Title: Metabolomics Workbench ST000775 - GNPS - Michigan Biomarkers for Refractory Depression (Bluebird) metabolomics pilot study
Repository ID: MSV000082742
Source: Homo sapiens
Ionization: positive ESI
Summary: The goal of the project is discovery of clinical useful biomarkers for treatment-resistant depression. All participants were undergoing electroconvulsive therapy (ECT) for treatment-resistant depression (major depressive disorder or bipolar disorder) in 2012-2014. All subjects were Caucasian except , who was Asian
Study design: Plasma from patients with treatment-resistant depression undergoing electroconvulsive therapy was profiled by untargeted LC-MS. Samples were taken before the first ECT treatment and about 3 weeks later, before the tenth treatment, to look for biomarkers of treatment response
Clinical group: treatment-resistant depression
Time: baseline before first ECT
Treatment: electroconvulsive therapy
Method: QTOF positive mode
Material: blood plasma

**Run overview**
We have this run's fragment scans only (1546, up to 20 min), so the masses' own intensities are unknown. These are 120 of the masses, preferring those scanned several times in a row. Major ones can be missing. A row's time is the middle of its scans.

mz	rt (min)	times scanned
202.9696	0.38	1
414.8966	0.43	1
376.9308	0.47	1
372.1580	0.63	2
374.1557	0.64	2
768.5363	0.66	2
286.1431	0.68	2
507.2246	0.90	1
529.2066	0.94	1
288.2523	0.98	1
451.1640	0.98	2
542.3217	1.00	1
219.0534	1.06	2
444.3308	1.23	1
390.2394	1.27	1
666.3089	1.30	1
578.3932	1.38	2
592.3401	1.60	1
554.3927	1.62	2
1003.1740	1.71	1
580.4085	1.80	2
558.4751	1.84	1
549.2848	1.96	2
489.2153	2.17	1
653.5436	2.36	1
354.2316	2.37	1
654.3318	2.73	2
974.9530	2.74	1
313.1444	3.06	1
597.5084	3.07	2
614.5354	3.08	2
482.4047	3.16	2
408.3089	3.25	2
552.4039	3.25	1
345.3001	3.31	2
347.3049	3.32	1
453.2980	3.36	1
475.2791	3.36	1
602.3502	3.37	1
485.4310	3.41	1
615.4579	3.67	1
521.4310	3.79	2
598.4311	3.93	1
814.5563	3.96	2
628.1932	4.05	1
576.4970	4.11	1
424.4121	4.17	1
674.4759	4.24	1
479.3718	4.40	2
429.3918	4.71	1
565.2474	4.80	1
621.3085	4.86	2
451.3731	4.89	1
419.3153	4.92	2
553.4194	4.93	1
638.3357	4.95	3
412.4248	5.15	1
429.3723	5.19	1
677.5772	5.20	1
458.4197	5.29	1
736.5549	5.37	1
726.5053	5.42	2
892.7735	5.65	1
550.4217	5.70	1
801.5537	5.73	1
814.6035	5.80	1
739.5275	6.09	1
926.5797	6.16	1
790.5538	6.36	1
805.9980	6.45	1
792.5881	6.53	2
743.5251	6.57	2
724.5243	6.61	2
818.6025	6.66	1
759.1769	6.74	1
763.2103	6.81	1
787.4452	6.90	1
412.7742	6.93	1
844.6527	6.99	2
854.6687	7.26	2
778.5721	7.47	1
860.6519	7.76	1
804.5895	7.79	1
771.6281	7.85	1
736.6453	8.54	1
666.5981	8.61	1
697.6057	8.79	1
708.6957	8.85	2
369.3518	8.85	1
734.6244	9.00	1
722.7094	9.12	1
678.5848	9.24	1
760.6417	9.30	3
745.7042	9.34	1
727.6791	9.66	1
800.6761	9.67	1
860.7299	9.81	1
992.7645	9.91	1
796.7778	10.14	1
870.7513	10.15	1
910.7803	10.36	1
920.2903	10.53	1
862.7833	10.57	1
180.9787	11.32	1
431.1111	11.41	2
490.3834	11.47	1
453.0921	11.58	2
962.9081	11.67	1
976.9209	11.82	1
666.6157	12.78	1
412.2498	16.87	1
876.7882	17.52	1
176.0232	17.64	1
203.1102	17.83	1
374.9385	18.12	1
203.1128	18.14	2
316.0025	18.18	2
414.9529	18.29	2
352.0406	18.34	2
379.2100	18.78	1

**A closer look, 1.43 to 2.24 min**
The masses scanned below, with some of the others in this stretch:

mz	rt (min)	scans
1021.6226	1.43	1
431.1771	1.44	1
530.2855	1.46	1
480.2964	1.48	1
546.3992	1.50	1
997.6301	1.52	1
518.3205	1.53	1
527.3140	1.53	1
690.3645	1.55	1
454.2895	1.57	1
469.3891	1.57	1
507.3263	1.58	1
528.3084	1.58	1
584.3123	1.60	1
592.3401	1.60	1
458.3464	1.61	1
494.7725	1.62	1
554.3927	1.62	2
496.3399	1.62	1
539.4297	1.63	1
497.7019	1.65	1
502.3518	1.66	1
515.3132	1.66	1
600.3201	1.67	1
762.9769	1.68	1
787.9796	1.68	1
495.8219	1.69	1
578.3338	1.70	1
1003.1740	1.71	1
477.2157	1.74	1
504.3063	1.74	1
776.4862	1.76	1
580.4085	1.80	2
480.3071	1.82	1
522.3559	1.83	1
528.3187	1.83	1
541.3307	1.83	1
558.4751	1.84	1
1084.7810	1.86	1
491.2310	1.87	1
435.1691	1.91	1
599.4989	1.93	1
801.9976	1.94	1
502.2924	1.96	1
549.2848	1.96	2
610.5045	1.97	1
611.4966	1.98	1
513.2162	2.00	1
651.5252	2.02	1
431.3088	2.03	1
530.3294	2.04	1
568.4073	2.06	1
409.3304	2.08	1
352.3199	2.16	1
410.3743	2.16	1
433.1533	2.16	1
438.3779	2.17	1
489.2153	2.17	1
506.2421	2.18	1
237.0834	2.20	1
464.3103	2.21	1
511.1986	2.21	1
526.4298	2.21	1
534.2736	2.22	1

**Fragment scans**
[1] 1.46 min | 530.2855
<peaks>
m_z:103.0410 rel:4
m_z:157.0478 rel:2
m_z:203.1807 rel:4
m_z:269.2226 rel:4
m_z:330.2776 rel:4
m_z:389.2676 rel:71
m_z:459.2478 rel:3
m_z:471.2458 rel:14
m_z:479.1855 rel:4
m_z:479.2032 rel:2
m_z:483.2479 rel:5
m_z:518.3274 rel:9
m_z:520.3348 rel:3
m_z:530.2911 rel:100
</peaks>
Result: Tentative composition C26H45NO8P+. Confidence 0.84.
Peak assignments: 203.1807 C15H23+; 389.2676 C24H37O4+; 483.2479 C25H40O7P+; 530.2911 C26H45NO8P+ precursor

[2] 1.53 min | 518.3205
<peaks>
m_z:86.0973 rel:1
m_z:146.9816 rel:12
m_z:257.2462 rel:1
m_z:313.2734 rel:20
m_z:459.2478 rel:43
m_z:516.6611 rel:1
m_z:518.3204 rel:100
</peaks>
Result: Tentatively the lipid LPC 16:0 (C24H50NO7P, [M+Na]+). Confidence 0.64.
Peak assignments: 146.9816 C2H5NaO4P+; 313.2734 C19H37O3+; 459.2478 C21H41NaO7P+; 518.3204 C24H50NNaO7P+ precursor

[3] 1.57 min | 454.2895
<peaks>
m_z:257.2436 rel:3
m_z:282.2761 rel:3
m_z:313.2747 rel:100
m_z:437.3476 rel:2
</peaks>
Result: LPE 16:0, C21H44NO7P, [M+H]+; lysophosphatidylethanolamine by its class-specific fragments.
Peak assignments: 313.2747 C19H37O3+

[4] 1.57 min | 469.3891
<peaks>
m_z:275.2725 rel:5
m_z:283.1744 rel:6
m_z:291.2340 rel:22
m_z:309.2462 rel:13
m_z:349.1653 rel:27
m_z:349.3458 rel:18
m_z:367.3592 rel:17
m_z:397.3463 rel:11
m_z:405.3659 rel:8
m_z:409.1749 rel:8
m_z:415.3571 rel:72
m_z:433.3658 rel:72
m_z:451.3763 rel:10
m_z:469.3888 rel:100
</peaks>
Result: C28H53O5+; most likely C28H52O5 as [M+H]+. No structure assigned. Confidence 0.85.
Peak assignments: 275.2725 C20H35+; 349.3458 C24H45O+; 367.3592 C24H47O2+; 397.3463 C28H45O+; 415.3571 C28H47O2+; 433.3658 C28H49O3+; 451.3763 C28H51O4+; 469.3888 C28H53O5+ precursor

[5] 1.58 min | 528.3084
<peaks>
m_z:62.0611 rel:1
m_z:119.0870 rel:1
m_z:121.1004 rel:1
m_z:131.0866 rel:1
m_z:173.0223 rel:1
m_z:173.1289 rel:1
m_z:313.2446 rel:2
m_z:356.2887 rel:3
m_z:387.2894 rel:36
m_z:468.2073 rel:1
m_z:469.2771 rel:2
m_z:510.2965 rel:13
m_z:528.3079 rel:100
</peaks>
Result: [M+H]+ of LPE 22:5, C27H46NO7P (rule-based lipid annotation).
Peak assignments: 387.2894 C25H39O3+; 510.2965 C27H45NO6P+; 528.3079 C27H47NO7P+ precursor

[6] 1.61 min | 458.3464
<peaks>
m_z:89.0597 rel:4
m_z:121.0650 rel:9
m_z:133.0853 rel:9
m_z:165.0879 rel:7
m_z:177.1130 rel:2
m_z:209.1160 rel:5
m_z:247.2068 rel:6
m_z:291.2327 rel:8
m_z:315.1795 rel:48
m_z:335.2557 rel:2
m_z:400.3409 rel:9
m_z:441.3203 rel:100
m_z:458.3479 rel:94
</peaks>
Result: C25H48NO6+; most likely C25H44O6 as [M+NH4]+. No structure assigned. Confidence 0.99.
Structure candidates for C25H44O6 [M+NH4]+, most likely first: CCCCCCC(C)(C)c1ccc(OCCOCCOCCOCCOCCO)cc1: 0.50; CCCCCCCCCc1ccc(OCCOCCOCCOCCOCCO)cc1: 0.06; CCC(C)CCC(CC)c1ccc(OCCOCCOCCOCCOCCO)cc1: 0.04; CCCCCC(C)(CC)c1ccc(OCCOCCOCCOCCOCCO)cc1: 0.04; something else: 0.36
Peak assignments: 121.0650 C8H9O+; 209.1160 C12H17O3+; 247.2068 C17H27O+; 315.1795 C16H27O6+; 400.3409 C23H46NO4+; 441.3203 C25H45O6+; 458.3479 C25H48NO6+ precursor

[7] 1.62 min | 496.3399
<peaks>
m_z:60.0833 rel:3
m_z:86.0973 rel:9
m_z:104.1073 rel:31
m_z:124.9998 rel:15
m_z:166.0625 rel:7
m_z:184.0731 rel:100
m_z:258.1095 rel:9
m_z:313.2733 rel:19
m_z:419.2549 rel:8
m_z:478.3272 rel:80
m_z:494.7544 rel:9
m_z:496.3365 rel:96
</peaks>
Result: Fragments are those of a lysophosphatidylcholine. Mass fits LPC 16:0, C24H50NO7P, as [M+H]+.
Peak assignments: 86.0973 C5H12N+; 104.1073 C5H14NO+; 124.9998 C2H6O4P+; 166.0625 C5H13NO3P+; 184.0731 C5H15NO4P+; 258.1095 C8H21NO6P+; 313.2733 C19H37O3+; 419.2549 C21H40O6P+; 478.3272 C24H49NO6P+; 496.3365 C24H51NO7P+ precursor

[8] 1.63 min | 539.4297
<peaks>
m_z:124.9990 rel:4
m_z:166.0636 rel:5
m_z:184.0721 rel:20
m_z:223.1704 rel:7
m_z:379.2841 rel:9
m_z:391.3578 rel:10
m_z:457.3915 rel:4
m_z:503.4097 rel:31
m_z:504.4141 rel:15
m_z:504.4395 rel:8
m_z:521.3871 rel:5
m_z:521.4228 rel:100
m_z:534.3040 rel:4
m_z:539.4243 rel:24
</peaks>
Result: Tentative composition C32H59O6+. Confidence 0.66.
Structure candidates for C32H58O6 [M+H]+, most likely first: 13,20-dioxodotriacontanedioic acid, O=C(O)CCCCCCCCCCCC(=O)CCCCCCC(=O)CCCCCCCCCCCC(=O)O: 0.12; something else: 0.88
Peak assignments: 223.1704 C14H23O2+; 379.2841 C23H39O4+; 391.3578 C26H47O2+; 457.3915 C27H53O5+; 503.4097 C32H55O4+; 521.4228 C32H57O5+

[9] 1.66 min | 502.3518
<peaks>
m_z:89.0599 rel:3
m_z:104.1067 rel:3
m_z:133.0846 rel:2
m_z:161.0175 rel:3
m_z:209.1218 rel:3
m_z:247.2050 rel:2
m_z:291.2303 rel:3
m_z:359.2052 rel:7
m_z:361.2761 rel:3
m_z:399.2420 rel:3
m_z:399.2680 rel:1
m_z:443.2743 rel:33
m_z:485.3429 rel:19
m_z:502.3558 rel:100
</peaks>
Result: Small ions: 104.1067 C5H14NO+, 89.0599 C4H9O2+.

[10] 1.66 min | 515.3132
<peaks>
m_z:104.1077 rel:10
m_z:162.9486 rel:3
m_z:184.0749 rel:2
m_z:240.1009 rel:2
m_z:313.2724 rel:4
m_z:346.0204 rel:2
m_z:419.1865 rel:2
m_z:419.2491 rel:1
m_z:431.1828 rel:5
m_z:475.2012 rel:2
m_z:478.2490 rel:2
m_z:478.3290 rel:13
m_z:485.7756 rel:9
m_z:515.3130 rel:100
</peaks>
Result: Small ions: 104.1077 C5H14NO+.

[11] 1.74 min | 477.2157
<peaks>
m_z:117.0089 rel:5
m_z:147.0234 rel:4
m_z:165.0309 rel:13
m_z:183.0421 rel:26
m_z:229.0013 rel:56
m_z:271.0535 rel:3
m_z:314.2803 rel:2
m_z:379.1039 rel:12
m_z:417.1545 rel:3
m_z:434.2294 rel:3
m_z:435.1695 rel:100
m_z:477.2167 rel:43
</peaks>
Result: Tentative composition C22H39O7P2+. Confidence 0.74.
Peak assignments: 165.0309 C5H10O4P+; 229.0013 C5H11O6P2+; 435.1695 C19H33O7P2+; 477.2167 C22H39O7P2+ precursor

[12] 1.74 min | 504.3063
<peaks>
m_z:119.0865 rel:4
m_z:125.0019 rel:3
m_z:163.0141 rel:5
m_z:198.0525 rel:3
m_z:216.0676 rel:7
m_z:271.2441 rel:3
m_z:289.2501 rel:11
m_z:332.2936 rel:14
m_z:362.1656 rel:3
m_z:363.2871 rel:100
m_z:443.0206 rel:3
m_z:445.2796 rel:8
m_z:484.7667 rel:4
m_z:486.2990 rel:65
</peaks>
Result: LPE 20:3, C25H46NO7P, [M+H]+; lysophosphatidylethanolamine by its class-specific fragments. The chain is known only by its carbons and double bonds.
Peak assignments: 216.0676 C12H10NO3+; 332.2936 C22H38NO+; 486.2990 C25H45NO6P+

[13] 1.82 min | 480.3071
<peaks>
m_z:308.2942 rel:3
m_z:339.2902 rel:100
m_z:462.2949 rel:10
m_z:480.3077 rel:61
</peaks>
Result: Level 3: LPE 18:1 | C23H46NO7P | [M+H]+. The chain is known only by its carbons and double bonds.
Peak assignments: 339.2902 C21H39O3+; 480.3077 C23H47NO7P+ precursor

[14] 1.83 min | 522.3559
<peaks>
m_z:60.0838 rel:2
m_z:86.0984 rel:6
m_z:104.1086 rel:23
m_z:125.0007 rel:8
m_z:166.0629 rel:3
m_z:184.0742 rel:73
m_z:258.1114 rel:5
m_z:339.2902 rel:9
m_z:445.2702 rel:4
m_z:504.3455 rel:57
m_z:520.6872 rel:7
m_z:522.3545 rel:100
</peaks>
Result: lysophosphatidylcholine; LPC 18:1; C26H52NO7P; [M+H]+.
Peak assignments: 125.0007 C2H6O4P+; 166.0629 C5H13NO3P+; 184.0742 C5H15NO4P+; 339.2902 C21H39O3+; 445.2702 C23H42O6P+; 504.3455 C26H51NO6P+; 522.3545 C26H53NO7P+ precursor

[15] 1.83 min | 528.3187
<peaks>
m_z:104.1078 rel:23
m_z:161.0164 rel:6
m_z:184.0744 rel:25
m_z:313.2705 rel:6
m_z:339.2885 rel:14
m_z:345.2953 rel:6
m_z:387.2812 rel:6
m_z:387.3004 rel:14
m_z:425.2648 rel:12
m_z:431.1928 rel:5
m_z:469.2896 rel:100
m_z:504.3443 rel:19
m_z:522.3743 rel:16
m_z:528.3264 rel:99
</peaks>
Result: Neutral losses: C2H8NO4P to 387.3004. Small ions: 104.1078 C5H14NO+.

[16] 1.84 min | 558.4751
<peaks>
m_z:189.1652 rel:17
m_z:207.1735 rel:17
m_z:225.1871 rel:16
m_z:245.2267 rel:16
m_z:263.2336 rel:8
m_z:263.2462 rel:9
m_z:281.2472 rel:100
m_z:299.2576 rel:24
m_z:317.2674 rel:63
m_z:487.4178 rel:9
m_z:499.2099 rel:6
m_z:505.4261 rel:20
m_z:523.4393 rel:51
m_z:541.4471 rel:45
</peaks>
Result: Tentative composition C32H64NO6+. Confidence 0.89.
Peak assignments: 189.1652 C14H21+; 207.1735 C14H23O+; 225.1871 C14H25O2+; 245.2267 C18H29+; 281.2472 C18H33O2+; 299.2576 C18H35O3+; 317.2674 C18H37O4+; 487.4178 C32H55O3+; 505.4261 C32H57O4+; 523.4393 C32H59O5+; 541.4471 C32H61O6+

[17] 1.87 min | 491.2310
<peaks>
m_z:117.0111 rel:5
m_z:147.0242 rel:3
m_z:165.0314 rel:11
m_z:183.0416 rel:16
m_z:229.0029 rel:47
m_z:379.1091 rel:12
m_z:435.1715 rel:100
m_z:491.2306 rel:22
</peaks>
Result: Tentative composition C23H41O7P2+. Confidence 0.59. Likely class: Benzene and substituted derivatives.
Peak assignments: 165.0314 C5H10O4P+; 229.0029 C5H11O6P2+; 379.1091 C15H25O7P2+; 435.1715 C19H33O7P2+; 491.2306 C23H41O7P2+ precursor

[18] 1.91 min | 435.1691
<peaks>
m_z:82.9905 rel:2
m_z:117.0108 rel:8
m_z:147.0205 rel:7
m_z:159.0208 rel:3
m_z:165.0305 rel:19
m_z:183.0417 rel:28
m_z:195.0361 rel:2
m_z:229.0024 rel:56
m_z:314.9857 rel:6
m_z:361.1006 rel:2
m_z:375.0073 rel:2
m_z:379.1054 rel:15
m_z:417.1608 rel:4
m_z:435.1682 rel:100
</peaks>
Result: C19H33O7P2+; most likely C19H32O7P2 as [M+H]+. No structure assigned. Confidence 0.94.
Structure candidates for C19H32O7P2 [M+H]+, most likely first: CC(C)(C)c1ccc(OP2OCC(CO)(COP(O)O)CO2)c(C(C)(C)C)c1 (in silico): 0.20; something else: 0.80
Peak assignments: 82.9905 H4O3P+; 147.0205 C5H8O3P+; 159.0208 C6H8O3P+; 165.0305 C5H10O4P+; 229.0024 C5H11O6P2+; 379.1054 C15H25O7P2+; 417.1608 C19H31O6P2+; 435.1682 C19H33O7P2+ precursor

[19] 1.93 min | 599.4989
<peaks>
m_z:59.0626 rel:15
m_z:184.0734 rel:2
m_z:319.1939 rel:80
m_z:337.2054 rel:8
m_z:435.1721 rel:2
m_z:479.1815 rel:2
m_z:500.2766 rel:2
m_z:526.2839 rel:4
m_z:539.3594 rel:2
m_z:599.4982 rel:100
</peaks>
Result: Tentative composition C34H67N2O6+. Another ion of the same compound would help confirm this.

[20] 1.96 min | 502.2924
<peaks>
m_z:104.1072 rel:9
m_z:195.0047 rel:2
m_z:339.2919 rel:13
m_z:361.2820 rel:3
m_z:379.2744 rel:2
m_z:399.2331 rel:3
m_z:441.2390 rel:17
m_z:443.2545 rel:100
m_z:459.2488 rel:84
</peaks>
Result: Probably LPE 18:1, C23H46NO7P, as [M+Na]+. Confidence 0.84.
Peak assignments: 104.1072 C5H14NO+; 339.2919 C21H39O3+; 441.2390 C21H39NaO6P+; 459.2488 C21H41NaO7P+

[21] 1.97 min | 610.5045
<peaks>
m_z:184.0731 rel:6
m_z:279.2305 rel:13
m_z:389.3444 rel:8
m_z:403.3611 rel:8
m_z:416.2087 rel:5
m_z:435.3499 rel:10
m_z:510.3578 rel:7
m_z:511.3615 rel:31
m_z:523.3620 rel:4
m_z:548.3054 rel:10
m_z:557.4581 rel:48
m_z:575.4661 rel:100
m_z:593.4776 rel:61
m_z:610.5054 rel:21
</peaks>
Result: C36H68NO6+; most likely C36H64O6 as [M+NH4]+. No structure assigned. Confidence 0.97.
Peak assignments: 279.2305 C18H31O2+; 389.3444 C26H45O2+; 435.3499 C27H47O4+; 557.4581 C36H61O4+; 575.4661 C36H63O5+; 593.4776 C36H65O6+; 610.5054 C36H68NO6+ precursor

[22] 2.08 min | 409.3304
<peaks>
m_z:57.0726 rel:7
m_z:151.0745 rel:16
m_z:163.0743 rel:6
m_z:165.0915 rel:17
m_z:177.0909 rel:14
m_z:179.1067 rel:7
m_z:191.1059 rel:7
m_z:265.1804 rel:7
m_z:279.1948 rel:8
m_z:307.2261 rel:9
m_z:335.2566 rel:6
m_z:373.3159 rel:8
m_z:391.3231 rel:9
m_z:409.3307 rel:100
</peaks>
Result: Level 4: C25H45O4+.
Peak assignments: 151.0745 C9H11O2+; 165.0915 C10H13O2+; 177.0909 C11H13O2+; 179.1067 C11H15O2+; 191.1059 C12H15O2+; 265.1804 C16H25O3+; 279.1948 C17H27O3+; 307.2261 C19H31O3+; 335.2566 C21H35O3+; 391.3231 C25H43O3+; 409.3307 C25H45O4+ precursor

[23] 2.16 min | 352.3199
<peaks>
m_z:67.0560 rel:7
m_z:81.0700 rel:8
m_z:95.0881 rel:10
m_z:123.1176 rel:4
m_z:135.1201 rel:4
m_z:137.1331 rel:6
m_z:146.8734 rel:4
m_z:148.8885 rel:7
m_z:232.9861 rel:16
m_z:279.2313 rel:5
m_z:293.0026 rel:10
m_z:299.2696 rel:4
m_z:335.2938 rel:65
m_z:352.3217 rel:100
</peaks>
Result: The ion is C22H42NO2+. Confidence 1.00.
Peak assignments: 81.0700 C6H9+; 123.1176 C9H15+; 137.1331 C10H17+; 279.2313 C18H31O2+; 335.2938 C22H39O2+; 352.3217 C22H42NO2+ precursor

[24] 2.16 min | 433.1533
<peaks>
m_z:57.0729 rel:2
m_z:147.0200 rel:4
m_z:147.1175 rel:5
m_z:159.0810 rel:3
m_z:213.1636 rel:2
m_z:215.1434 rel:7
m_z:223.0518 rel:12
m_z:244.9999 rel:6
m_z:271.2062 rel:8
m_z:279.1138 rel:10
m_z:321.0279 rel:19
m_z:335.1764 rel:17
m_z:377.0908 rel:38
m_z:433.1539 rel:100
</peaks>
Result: Neutral losses: C4H8 to 377.0908, H3PO4 to 335.1764. Small ions: 147.1175 C11H15+. Candidate ion formulas, none certain: C24H27NaO4P+, score 0.09.

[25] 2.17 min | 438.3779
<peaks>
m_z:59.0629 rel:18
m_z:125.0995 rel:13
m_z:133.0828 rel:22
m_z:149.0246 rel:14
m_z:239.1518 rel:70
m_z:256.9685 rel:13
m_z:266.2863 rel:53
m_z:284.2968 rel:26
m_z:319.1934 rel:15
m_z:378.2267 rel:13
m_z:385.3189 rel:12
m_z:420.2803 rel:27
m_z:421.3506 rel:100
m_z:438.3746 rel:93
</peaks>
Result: The ion is C23H52NO6+. A better scan would help confirm this.

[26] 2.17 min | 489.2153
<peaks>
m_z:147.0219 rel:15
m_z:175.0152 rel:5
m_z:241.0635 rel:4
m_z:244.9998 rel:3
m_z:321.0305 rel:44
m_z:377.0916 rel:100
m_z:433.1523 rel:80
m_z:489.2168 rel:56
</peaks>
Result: Tentative composition C23H39O7P2+. Another ion of the same compound would help confirm this. Confidence 0.79.
Peak assignments: 147.0219 C5H8O3P+; 175.0152 C6H8O4P+; 321.0305 C11H15O7P2+; 377.0916 C15H23O7P2+; 433.1523 C19H31O7P2+; 489.2168 C23H39O7P2+ precursor

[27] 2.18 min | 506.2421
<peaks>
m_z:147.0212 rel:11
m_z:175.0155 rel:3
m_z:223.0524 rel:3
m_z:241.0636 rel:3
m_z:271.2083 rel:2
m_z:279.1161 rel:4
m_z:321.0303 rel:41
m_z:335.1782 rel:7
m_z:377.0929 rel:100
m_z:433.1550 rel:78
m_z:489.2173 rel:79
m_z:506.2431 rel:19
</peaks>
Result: C23H42NO7P2+; most likely C23H38O7P2 as [M+NH4]+. No structure assigned. Confidence 0.81.
Structure candidates for C23H38O7P2 [M+NH4]+, most likely first: CC(C)(C)c1cc(C(C)(C)C)c(OP2OCC3(CO2)COP(=O)(O)OC3)c(C(C)(C)C)c1 (in silico): 0.18; something else: 0.82
Peak assignments: 147.0212 C5H8O3P+; 321.0303 C11H15O7P2+; 335.1782 C19H28O3P+; 377.0929 C15H23O7P2+; 433.1550 C19H31O7P2+; 489.2173 C23H39O7P2+; 506.2431 C23H42NO7P2+ precursor

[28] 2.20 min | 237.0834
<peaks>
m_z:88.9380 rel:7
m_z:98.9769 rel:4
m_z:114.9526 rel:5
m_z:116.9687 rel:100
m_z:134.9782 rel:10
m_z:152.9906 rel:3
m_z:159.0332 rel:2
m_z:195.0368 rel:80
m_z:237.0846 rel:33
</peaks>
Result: Likely inorganic or metal-containing ion. Confidence 0.93.

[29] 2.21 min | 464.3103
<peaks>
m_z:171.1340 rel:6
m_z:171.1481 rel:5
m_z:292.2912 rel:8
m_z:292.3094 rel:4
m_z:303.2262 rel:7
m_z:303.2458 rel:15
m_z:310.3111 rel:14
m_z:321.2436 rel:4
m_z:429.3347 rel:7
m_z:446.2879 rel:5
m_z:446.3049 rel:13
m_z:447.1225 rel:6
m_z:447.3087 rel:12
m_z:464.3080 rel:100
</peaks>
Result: Candidate ion formulas, none certain: C23H47NO6P+, score 0.15.

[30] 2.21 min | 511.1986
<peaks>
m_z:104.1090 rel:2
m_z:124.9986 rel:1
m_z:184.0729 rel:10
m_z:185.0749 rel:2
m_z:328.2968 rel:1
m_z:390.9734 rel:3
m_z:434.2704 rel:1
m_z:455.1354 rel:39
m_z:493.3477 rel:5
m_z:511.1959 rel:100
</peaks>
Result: Appears at about the same time as scan 27, and the two masses fit one molecule, C23H38O7P2, as [M+NH4]+ there and [M+Na]+ here. The ion is then C23H38NaO7P2+.
Peak assignments: 455.1354 C19H30NaO7P2+; 511.1959 C23H38NaO7P2+ precursor

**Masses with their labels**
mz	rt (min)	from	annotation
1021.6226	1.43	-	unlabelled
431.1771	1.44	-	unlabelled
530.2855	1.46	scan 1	tentatively C26H45NO8P+
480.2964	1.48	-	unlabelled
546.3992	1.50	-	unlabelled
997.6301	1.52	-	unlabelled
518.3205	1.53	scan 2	tentatively LPC 16:0, C24H50NO7P [M+Na]+
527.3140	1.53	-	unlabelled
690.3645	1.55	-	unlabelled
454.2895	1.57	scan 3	LPE 16:0, C21H44NO7P [M+H]+
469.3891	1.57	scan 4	probably C28H52O5 [M+H]+
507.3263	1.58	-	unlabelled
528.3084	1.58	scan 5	LPE 22:5, C27H46NO7P [M+H]+
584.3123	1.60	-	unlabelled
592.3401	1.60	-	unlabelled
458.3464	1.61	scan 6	probably C25H44O6 [M+NH4]+
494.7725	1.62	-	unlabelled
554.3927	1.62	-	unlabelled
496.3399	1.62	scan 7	LPC 16:0, C24H50NO7P [M+H]+
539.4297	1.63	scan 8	tentatively C32H59O6+
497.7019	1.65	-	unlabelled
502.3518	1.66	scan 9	unlabelled
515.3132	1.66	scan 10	unlabelled
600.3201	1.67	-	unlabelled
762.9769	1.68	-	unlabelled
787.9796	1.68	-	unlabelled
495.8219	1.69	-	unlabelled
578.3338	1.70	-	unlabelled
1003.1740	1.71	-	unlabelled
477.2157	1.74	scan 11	tentatively C22H39O7P2+
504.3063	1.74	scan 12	LPE 20:3, C25H46NO7P [M+H]+
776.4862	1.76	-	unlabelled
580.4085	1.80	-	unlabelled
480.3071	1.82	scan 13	LPE 18:1, C23H46NO7P [M+H]+
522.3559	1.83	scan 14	LPC 18:1, C26H52NO7P [M+H]+
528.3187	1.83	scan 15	unlabelled
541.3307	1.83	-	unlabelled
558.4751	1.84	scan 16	tentatively C32H64NO6+
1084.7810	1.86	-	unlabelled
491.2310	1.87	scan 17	tentatively C23H41O7P2+
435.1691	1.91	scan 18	probably C19H32O7P2 [M+H]+
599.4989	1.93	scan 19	tentatively C34H67N2O6+
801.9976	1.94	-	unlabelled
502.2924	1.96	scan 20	likely LPE 18:1, C23H46NO7P [M+Na]+
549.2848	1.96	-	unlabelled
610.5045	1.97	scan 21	probably C36H64O6 [M+NH4]+
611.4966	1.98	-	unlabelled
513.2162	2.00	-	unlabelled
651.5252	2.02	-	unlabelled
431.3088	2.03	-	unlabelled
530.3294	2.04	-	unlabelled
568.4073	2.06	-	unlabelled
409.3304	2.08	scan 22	C25H45O4+
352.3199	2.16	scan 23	C22H42NO2+
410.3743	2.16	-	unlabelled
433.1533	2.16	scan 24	unlabelled
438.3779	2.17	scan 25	probably C23H52NO6+
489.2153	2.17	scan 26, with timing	probably [M+H]+ of the molecule that gives 506.2421 (C23H38O7P2)
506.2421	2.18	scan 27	probably C23H38O7P2 [M+NH4]+
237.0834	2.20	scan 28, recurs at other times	probably an inorganic or metal-containing ion (perhaps background, or a peak's tail)
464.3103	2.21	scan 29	unlabelled
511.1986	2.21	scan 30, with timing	probably [M+Na]+ of the molecule that gives 506.2421 (C23H38O7P2)
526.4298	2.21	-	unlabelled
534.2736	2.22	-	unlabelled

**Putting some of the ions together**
- At 2.18 min, 3 masses probably come from one molecule, C23H38O7P2: 506.2421 [M+NH4]+, 489.2153 [M+H]+ and 511.1986 [M+Na]+.